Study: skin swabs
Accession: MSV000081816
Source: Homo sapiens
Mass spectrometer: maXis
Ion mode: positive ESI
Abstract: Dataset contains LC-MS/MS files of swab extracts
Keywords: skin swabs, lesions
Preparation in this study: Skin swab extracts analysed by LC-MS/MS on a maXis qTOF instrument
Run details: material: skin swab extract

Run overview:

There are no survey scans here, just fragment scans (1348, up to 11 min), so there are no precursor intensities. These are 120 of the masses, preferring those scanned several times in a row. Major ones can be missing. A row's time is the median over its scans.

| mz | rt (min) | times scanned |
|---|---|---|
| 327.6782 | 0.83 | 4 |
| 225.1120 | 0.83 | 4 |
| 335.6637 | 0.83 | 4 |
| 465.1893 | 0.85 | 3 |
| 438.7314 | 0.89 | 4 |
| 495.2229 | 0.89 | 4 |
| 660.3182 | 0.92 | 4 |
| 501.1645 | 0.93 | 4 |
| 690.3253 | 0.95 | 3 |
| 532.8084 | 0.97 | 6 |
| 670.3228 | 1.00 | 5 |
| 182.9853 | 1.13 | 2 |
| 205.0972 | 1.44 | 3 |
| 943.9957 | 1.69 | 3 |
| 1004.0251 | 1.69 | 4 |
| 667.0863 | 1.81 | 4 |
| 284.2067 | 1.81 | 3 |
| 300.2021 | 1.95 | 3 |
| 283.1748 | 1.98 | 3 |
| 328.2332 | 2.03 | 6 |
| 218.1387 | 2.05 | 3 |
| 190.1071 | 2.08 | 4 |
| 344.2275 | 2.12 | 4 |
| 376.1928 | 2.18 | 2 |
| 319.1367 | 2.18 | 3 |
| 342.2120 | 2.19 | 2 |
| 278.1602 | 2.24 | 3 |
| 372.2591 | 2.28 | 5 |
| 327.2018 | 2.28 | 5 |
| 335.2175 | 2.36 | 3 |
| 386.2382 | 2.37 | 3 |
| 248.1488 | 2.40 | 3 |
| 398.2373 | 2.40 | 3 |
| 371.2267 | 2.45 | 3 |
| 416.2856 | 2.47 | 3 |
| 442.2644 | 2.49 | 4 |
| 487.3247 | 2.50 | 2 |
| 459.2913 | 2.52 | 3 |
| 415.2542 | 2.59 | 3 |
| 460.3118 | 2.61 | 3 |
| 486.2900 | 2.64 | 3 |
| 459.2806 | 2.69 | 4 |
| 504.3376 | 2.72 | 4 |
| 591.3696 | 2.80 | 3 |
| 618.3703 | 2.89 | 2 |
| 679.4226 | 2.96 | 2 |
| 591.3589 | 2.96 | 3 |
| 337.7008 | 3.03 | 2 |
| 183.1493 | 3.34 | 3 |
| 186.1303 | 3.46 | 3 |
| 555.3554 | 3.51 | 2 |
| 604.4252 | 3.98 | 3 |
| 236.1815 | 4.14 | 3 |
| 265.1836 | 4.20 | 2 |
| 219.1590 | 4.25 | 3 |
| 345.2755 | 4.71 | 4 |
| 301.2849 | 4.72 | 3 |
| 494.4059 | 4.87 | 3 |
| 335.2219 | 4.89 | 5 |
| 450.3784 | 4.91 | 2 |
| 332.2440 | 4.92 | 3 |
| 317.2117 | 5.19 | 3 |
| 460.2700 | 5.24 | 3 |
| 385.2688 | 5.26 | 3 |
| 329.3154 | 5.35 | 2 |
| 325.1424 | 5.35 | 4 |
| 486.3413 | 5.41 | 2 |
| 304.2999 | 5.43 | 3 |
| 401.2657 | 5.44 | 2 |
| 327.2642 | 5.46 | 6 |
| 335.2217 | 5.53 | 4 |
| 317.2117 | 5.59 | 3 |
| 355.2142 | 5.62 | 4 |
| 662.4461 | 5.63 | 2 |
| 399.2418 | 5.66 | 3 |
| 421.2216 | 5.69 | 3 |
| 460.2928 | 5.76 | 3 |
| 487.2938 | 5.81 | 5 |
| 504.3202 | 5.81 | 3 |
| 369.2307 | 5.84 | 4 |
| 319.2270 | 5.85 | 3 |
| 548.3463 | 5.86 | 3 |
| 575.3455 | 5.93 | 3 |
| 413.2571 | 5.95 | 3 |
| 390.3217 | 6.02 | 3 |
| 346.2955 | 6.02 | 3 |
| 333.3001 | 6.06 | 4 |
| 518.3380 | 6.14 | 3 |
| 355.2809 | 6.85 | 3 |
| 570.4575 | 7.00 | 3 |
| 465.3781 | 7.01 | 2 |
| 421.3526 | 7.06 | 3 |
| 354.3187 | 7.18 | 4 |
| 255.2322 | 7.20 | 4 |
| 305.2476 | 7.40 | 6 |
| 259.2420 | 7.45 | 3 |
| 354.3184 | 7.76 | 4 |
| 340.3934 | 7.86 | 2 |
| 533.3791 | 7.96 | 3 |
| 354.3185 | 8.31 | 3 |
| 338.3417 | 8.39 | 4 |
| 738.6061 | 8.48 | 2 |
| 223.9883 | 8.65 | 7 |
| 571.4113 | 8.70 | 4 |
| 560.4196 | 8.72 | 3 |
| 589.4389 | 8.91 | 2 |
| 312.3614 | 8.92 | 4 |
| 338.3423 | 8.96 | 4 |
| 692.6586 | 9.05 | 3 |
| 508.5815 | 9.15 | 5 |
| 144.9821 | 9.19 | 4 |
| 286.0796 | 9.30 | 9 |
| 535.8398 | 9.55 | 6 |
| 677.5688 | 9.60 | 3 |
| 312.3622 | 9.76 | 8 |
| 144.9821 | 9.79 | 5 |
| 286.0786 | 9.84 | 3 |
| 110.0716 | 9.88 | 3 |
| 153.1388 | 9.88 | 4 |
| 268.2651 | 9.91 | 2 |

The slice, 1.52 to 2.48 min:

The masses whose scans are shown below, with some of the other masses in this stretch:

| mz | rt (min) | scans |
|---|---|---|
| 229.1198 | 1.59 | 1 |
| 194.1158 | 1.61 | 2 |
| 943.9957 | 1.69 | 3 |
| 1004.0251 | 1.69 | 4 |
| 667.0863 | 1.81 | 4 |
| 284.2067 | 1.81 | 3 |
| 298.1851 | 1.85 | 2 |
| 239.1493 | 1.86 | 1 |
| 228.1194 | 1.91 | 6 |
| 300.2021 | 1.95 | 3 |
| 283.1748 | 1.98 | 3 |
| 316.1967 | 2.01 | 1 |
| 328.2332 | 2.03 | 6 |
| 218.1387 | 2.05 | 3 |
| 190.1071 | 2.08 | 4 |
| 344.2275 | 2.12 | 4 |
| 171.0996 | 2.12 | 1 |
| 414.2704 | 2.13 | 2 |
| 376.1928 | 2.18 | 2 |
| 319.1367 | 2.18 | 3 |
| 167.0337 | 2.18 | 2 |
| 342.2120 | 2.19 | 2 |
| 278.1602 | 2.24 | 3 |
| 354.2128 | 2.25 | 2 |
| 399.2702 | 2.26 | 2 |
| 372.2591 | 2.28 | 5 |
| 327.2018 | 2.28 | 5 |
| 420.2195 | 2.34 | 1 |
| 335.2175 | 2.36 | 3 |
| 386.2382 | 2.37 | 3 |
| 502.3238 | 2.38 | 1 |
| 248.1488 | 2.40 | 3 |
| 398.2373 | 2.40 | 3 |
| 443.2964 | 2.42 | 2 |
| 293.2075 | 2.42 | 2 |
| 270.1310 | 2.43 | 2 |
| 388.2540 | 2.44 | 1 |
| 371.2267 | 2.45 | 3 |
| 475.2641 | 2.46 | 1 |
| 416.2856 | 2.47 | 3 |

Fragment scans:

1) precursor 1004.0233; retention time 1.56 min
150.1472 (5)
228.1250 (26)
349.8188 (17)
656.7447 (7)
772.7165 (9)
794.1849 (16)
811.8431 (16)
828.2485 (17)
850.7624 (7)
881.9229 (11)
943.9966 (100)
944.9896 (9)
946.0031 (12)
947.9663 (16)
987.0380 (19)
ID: Neutral losses: C4H8 to 947.9663, C2H4O2 to 943.9966.

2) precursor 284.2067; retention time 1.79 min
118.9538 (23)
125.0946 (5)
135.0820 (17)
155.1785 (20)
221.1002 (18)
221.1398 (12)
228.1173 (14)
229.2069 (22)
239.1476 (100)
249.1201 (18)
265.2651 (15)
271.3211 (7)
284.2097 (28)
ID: Ion C12H30NO6+, likely [M+NH4]+ of C12H26O6; structure open. Confidence 0.86. Likely class: Organooxygen compounds. This scan alone may not settle the call.
Possible structures for C12H26O6 [M+NH4]+ (probability):
- 3,6,9,12,15-Pentaoxaheptadecan-1-ol, CCOCCOCCOCCOCCOCCO (0.49)
- something else (0.51)
Peak assignments:
- 284.2097 = C12H30NO6+ (precursor)
- 239.1476 = C10H23O6+ (loss of C2H7N)
- 221.1398 = C10H21O5+
- 155.1785 = C11H23+
- 135.0820 = C9H11O+
- 125.0946 = C8H13O+

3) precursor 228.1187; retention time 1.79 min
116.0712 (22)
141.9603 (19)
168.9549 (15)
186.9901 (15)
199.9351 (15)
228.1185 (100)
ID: Best ion formula, uncertain: C9H19NNaO4+. Another ion of the same compound would help confirm this.

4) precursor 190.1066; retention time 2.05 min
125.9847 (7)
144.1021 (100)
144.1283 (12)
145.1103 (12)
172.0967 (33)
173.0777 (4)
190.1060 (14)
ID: Composition C8H16NO4+; not identified further. Confidence 1.00.
Peak assignments:
- 190.1060 = C8H16NO4+ (precursor)
- 172.0967 = C8H14NO3+ (loss of H2O)
- 144.1021 = C7H14NO2+ (loss of CH2O2)

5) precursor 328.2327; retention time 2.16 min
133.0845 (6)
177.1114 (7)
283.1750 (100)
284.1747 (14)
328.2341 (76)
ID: Tentatively CCOCCOCCOCCOCCOCCOCCO (C14H30O7, [M+NH4]+). This scan alone may not settle the call. Confidence 0.57.
Possible structures for C14H30O7 [M+NH4]+ (probability):
- CCOCCOCCOCCOCCOCCOCCO (0.57)
- something else (0.43)
Peak assignments:
- 328.2341 = C14H34NO7+ (precursor)
- 283.1750 = C12H27O7+ (loss of C2H7N)
- 177.1114 = C8H17O4+
- 133.0845 = C6H13O3+

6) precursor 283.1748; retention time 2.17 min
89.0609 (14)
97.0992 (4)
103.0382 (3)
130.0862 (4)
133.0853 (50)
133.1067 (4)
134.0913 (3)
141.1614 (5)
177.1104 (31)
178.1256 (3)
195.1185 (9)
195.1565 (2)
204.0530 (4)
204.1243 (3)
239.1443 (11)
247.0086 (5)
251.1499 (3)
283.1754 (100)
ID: Ion C12H27O7+, likely [M+H]+ of C12H26O7; structure open. This scan alone may not settle the call. Confidence 0.81.
Possible structures for C12H26O7 [M+H]+ (probability):
- Hexaethylene glycol, OCCOCCOCCOCCOCCOCCO (0.36)
- something else (0.64)
Peak assignments:
- 283.1754 = C12H27O7+ (precursor)
- 251.1499 = C11H23O6+ (loss of CH4O)
- 177.1104 = C8H17O4+
- 133.0853 = C6H13O3+
- 103.0382 = C4H7O3+
- 97.0992 = C7H13+
- 89.0609 = C4H9O2+

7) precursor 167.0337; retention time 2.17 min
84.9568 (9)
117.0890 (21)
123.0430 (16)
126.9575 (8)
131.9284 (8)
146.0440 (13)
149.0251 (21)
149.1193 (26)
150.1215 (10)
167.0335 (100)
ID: Ion C8H7O4+, likely [M+H]+ of C8H6O4; structure open.

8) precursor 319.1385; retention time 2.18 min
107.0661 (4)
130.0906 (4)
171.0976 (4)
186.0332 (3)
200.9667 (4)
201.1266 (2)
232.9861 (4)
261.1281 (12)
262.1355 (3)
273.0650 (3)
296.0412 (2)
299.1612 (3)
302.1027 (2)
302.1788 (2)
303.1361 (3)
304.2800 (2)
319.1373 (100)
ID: Composition C12H24NaO8+; not identified further. Another ion of the same compound would help confirm this.

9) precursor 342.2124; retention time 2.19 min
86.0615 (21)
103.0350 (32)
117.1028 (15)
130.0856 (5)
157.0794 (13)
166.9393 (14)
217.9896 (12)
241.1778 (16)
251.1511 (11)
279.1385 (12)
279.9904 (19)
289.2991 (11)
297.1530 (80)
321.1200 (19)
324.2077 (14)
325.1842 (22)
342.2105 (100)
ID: Neutral losses: NH3 to 325.1842, C2H7N to 297.1530, C3H9NO2 to 251.1511. Small ions: 117.1028 C5H13N2O+, 86.0615 C4H8NO+.

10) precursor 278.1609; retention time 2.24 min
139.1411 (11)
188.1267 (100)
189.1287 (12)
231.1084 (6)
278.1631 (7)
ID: Candidate ion formulas, none certain: C12H24NO6+ 0.13.

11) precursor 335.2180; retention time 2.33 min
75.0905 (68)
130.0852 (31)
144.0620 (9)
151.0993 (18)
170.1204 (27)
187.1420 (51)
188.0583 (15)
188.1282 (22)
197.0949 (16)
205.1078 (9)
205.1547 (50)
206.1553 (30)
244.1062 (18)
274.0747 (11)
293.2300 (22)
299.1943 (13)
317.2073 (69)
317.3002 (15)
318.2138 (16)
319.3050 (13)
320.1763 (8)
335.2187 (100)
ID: Tentatively CC(C)(CO)C(O)C(=O)NCCCNC(=O)C(O)C(C)(C)CO (C15H30N2O6, [M+H]+). Confidence 0.63.
Possible structures for C15H30N2O6 [M+H]+ (probability):
- CC(C)(CO)C(O)C(=O)NCCCNC(=O)C(O)C(C)(C)CO (0.63)
- CC(C)(CO)CC(=O)NCC(O)CNC(=O)C(O)C(C)(C)CO (0.06)
- something else (0.31)
Peak assignments:
- 335.2187 = C15H31N2O6+ (precursor)
- 317.2073 = C15H29N2O5+ (loss of H2O)
- 299.1943 = C15H27N2O4+ (loss of 2 H2O)
- 206.1553 = C13H20NO+
- 205.1547 = C9H21N2O3+
- 205.1078 = C9H17O5+
- 188.1282 = C9H18NO3+
- 187.1420 = C9H19N2O2+
- 130.0852 = C6H12NO2+
- 75.0905 = C3H11N2+

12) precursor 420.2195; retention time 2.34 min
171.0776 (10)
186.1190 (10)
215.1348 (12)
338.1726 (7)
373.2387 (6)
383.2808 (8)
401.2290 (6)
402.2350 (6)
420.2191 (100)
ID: Best ion formula, uncertain: C17H35NNaO9+. Another ion of the same compound would help confirm this.

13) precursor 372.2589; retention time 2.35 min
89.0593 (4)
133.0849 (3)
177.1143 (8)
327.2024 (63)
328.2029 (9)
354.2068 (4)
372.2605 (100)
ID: Neutral losses: C2H7N to 327.2024. Small ions: 89.0593 C4H9O2+.

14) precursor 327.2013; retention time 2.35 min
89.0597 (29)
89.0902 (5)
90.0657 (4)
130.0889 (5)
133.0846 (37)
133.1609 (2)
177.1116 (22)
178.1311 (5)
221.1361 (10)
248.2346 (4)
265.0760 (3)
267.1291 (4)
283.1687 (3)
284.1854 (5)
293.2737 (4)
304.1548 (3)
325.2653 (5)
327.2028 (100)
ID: Tentatively heptaethylene glycol, OCCOCCOCCOCCOCCOCCOCCO (C14H30O8, [M+H]+). Confidence 0.66. Likely class: Organooxygen compounds. This scan alone may not settle the call.
Possible structures for C14H30O8 [M+H]+ (probability):
- heptaethylene glycol, OCCOCCOCCOCCOCCOCCOCCO (0.66)
- something else (0.34)
Peak assignments:
- 327.2028 = C14H31O8+ (precursor)
- 221.1361 = C10H21O5+
- 177.1116 = C8H17O4+
- 133.0846 = C6H13O3+
- 89.0597 = C4H9O2+

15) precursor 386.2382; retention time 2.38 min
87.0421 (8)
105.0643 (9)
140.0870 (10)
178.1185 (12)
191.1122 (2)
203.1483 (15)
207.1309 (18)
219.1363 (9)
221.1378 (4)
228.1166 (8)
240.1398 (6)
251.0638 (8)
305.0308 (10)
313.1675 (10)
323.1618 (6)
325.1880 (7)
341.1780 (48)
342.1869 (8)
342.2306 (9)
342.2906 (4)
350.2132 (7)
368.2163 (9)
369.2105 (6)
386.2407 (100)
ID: Best ion formula, uncertain: C20H33N3NaO3+. This scan alone may not settle the call.

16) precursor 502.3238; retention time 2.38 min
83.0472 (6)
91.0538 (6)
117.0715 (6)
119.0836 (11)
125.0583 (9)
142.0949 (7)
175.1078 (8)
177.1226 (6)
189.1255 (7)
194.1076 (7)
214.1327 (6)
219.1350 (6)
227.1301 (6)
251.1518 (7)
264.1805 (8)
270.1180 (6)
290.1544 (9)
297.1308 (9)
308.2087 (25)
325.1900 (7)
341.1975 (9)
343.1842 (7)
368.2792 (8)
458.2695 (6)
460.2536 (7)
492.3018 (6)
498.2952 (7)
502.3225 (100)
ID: Best ion formula, uncertain: C23H44N5O7+. The call may need more than this one scan. Confidence 0.53.
Peak assignments:
- 502.3225 = C23H44N5O7+ (precursor)
- 343.1842 = C16H27N2O6+
- 341.1975 = C18H29O6+
- 297.1308 = C15H21O6+
- 270.1180 = C10H16N5O4+
- 219.1350 = C9H19N2O4+
- 214.1327 = C13H16N3+
- 177.1226 = C7H17N2O3+
- 175.1078 = C7H15N2O3+
- 119.0836 = C9H11+
- 117.0715 = C9H9+
- 91.0538 = C7H7+

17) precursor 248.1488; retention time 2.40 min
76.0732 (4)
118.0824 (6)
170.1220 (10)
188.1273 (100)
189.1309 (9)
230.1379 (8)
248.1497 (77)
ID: Ion C11H22NO5+, likely [M+H]+ of C11H21NO5; structure open. Confidence 0.96.
Possible structures for C11H21NO5 [M+H]+ (probability):
- 3-[(2,4-dihydroxy-3,3-dimethylbutanoyl)amino]propyl acetate, CC(=O)OCCCNC(=O)C(O)C(C)(C)CO (0.16)
- CC(=O)OCC(C)(C)C(O)C(=O)NCCCO (in silico) (0.04)
- something else (0.80)
Peak assignments:
- 248.1497 = C11H22NO5+ (precursor)
- 230.1379 = C11H20NO4+ (loss of H2O)
- 188.1273 = C9H18NO3+ (loss of C2H4O2)

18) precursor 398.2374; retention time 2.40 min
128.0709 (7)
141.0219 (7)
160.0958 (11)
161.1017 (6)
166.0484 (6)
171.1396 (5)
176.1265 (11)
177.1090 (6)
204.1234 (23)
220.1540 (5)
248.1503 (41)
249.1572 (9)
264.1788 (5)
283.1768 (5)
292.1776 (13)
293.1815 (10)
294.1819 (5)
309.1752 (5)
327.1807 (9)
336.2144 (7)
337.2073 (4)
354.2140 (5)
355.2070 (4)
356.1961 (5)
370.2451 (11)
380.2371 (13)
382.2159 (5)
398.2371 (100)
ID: Ion C17H36NO9+, likely [M+H]+ of C17H35NO9; structure open. This scan alone may not settle the call. Confidence 0.86.
Possible structures for C17H35NO9 [M+H]+ (probability):
- O=CN(CCOCCOCCOCCO)CCOCCOCCOCCO (in silico) (0.10)
- something else (0.90)
Peak assignments:
- 398.2371 = C17H36NO9+ (precursor)
- 370.2451 = C16H36NO8+ (loss of CO)
- 354.2140 = C15H32NO8+ (loss of C2H4O)
- 327.1807 = C17H27O6+
- 292.1776 = C13H26NO6+
- 283.1768 = C12H27O7+
- 264.1788 = C12H26NO5+
- 248.1503 = C11H22NO5+
- 220.1540 = C10H22NO4+
- 204.1234 = C9H18NO4+
- 176.1265 = C8H18NO3+
- 171.1396 = C10H19O2+
- 166.0484 = C8H8NO3+
- 160.0958 = C7H14NO3+
- 128.0709 = C6H10NO2+

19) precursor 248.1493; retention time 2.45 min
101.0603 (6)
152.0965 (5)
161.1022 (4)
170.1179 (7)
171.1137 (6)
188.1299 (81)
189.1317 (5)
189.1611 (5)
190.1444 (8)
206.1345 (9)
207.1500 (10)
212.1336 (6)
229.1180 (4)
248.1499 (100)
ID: Ion C11H22NO5+, likely [M+H]+ of C11H21NO5; structure open. This scan alone may not settle the call. Confidence 0.72.
Peak assignments:
- 248.1499 = C11H22NO5+ (precursor)
- 190.1444 = C9H20NO3+ (loss of C2H2O2)
- 188.1299 = C9H18NO3+ (loss of C2H4O2)
- 170.1179 = C9H16NO2+ (loss of C2H6O3)
- 101.0603 = C5H9O2+

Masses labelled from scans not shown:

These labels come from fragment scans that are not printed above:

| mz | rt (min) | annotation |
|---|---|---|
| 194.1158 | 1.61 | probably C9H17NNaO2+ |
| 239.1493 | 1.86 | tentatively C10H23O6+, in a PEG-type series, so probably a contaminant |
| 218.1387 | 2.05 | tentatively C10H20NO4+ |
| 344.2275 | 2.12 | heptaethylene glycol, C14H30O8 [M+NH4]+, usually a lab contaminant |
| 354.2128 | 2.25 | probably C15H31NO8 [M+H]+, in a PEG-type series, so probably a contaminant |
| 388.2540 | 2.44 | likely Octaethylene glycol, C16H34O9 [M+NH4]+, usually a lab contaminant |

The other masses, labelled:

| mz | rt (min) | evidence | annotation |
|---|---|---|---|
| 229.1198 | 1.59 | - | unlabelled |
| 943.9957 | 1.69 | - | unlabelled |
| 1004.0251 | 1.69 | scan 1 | unlabelled |
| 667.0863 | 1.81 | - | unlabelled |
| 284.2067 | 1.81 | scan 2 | probably C12H26O6 [M+NH4]+, in a PEG-type series, so probably a contaminant |
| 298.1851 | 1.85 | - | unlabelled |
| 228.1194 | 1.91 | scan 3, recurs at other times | tentatively C9H19NNaO4+ (perhaps background, or a peak's tail) |
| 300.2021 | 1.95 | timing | probably [M+NH4]+ of the molecule that gives 283.1748 (C12H26O7), in a PEG-type series, so probably a contaminant |
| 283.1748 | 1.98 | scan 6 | probably C12H26O7 [M+H]+, in a PEG-type series, so probably a contaminant |
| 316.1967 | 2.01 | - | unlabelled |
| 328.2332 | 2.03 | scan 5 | tentatively CCOCCOCCOCCOCCOCCOCCO, C14H30O7 [M+NH4]+, usually a lab contaminant |
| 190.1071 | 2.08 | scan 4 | C8H16NO4+ |
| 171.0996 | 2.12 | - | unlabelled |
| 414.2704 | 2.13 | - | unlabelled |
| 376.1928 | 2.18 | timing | probably [M+Na]+ of the molecule that gives 354.2128 (C15H31NO8), in a PEG-type series, so probably a contaminant |
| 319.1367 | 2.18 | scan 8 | probably C12H24NaO8+ |
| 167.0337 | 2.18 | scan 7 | probably C8H6O4 [M+H]+ |
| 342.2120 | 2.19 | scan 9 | unlabelled |
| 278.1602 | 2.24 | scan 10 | unlabelled |
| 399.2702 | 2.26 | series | probably a PEG-type polymer or detergent, in a series with steps of C2H4O |
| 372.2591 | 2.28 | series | probably a PEG-type polymer or detergent, in a series with steps of C2H4O |
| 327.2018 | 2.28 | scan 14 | tentatively heptaethylene glycol, C14H30O8 [M+H]+, usually a lab contaminant |
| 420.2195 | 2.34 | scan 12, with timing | probably [M+Na]+ of the molecule that gives 398.2373 (C17H35NO9), in a PEG-type series, so probably a contaminant |
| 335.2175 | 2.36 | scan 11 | tentatively CC(C)(CO)C(O)C(=O)NCCCNC(=O)C(O)C(C)(C)CO, C15H30N2O6 [M+H]+ |
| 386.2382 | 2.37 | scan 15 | tentatively C20H33N3NaO3+ |
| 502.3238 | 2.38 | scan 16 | tentatively C23H44N5O7+ |
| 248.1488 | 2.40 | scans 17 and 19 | probably C11H21NO5 [M+H]+ |
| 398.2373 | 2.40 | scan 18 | probably C17H35NO9 [M+H]+, in a PEG-type series, so probably a contaminant |
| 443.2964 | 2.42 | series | probably a PEG-type polymer or detergent, in a series with steps of C2H4O |
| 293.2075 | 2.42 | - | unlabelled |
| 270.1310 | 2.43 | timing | probably [M+Na]+ of the molecule that gives 248.1488 (C11H21NO5) |
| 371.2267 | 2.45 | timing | probably [M+H]+ of the molecule that gives 388.2540 (likely Octaethylene glycol), usually a lab contaminant |
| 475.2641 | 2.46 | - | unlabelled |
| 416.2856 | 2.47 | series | probably a PEG-type polymer or detergent, in a series with steps of C2H4O |

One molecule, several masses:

- At 1.98 min, 2 masses probably come from one molecule, C12H26O7, in a PEG-type series, so probably a contaminant: 283.1748 [M+H]+ and 300.2021 [M+NH4]+.
- At 2.25 min, 2 masses probably come from one molecule, C15H31NO8, in a PEG-type series, so probably a contaminant: 354.2128 [M+H]+ and 376.1928 [M+Na]+.
- At 2.40 min, 2 masses probably come from one molecule, C11H21NO5: 248.1488 [M+H]+ and 270.1310 [M+Na]+.
- At 2.40 min, 2 masses probably come from one molecule, C17H35NO9, in a PEG-type series, so probably a contaminant: 398.2373 [M+H]+ and 420.2195 [M+Na]+.
- At 2.44 min, 2 masses probably come from one molecule, likely Octaethylene glycol (C16H34O9), usually a lab contaminant: 388.2540 [M+NH4]+ and 371.2267 [M+H]+.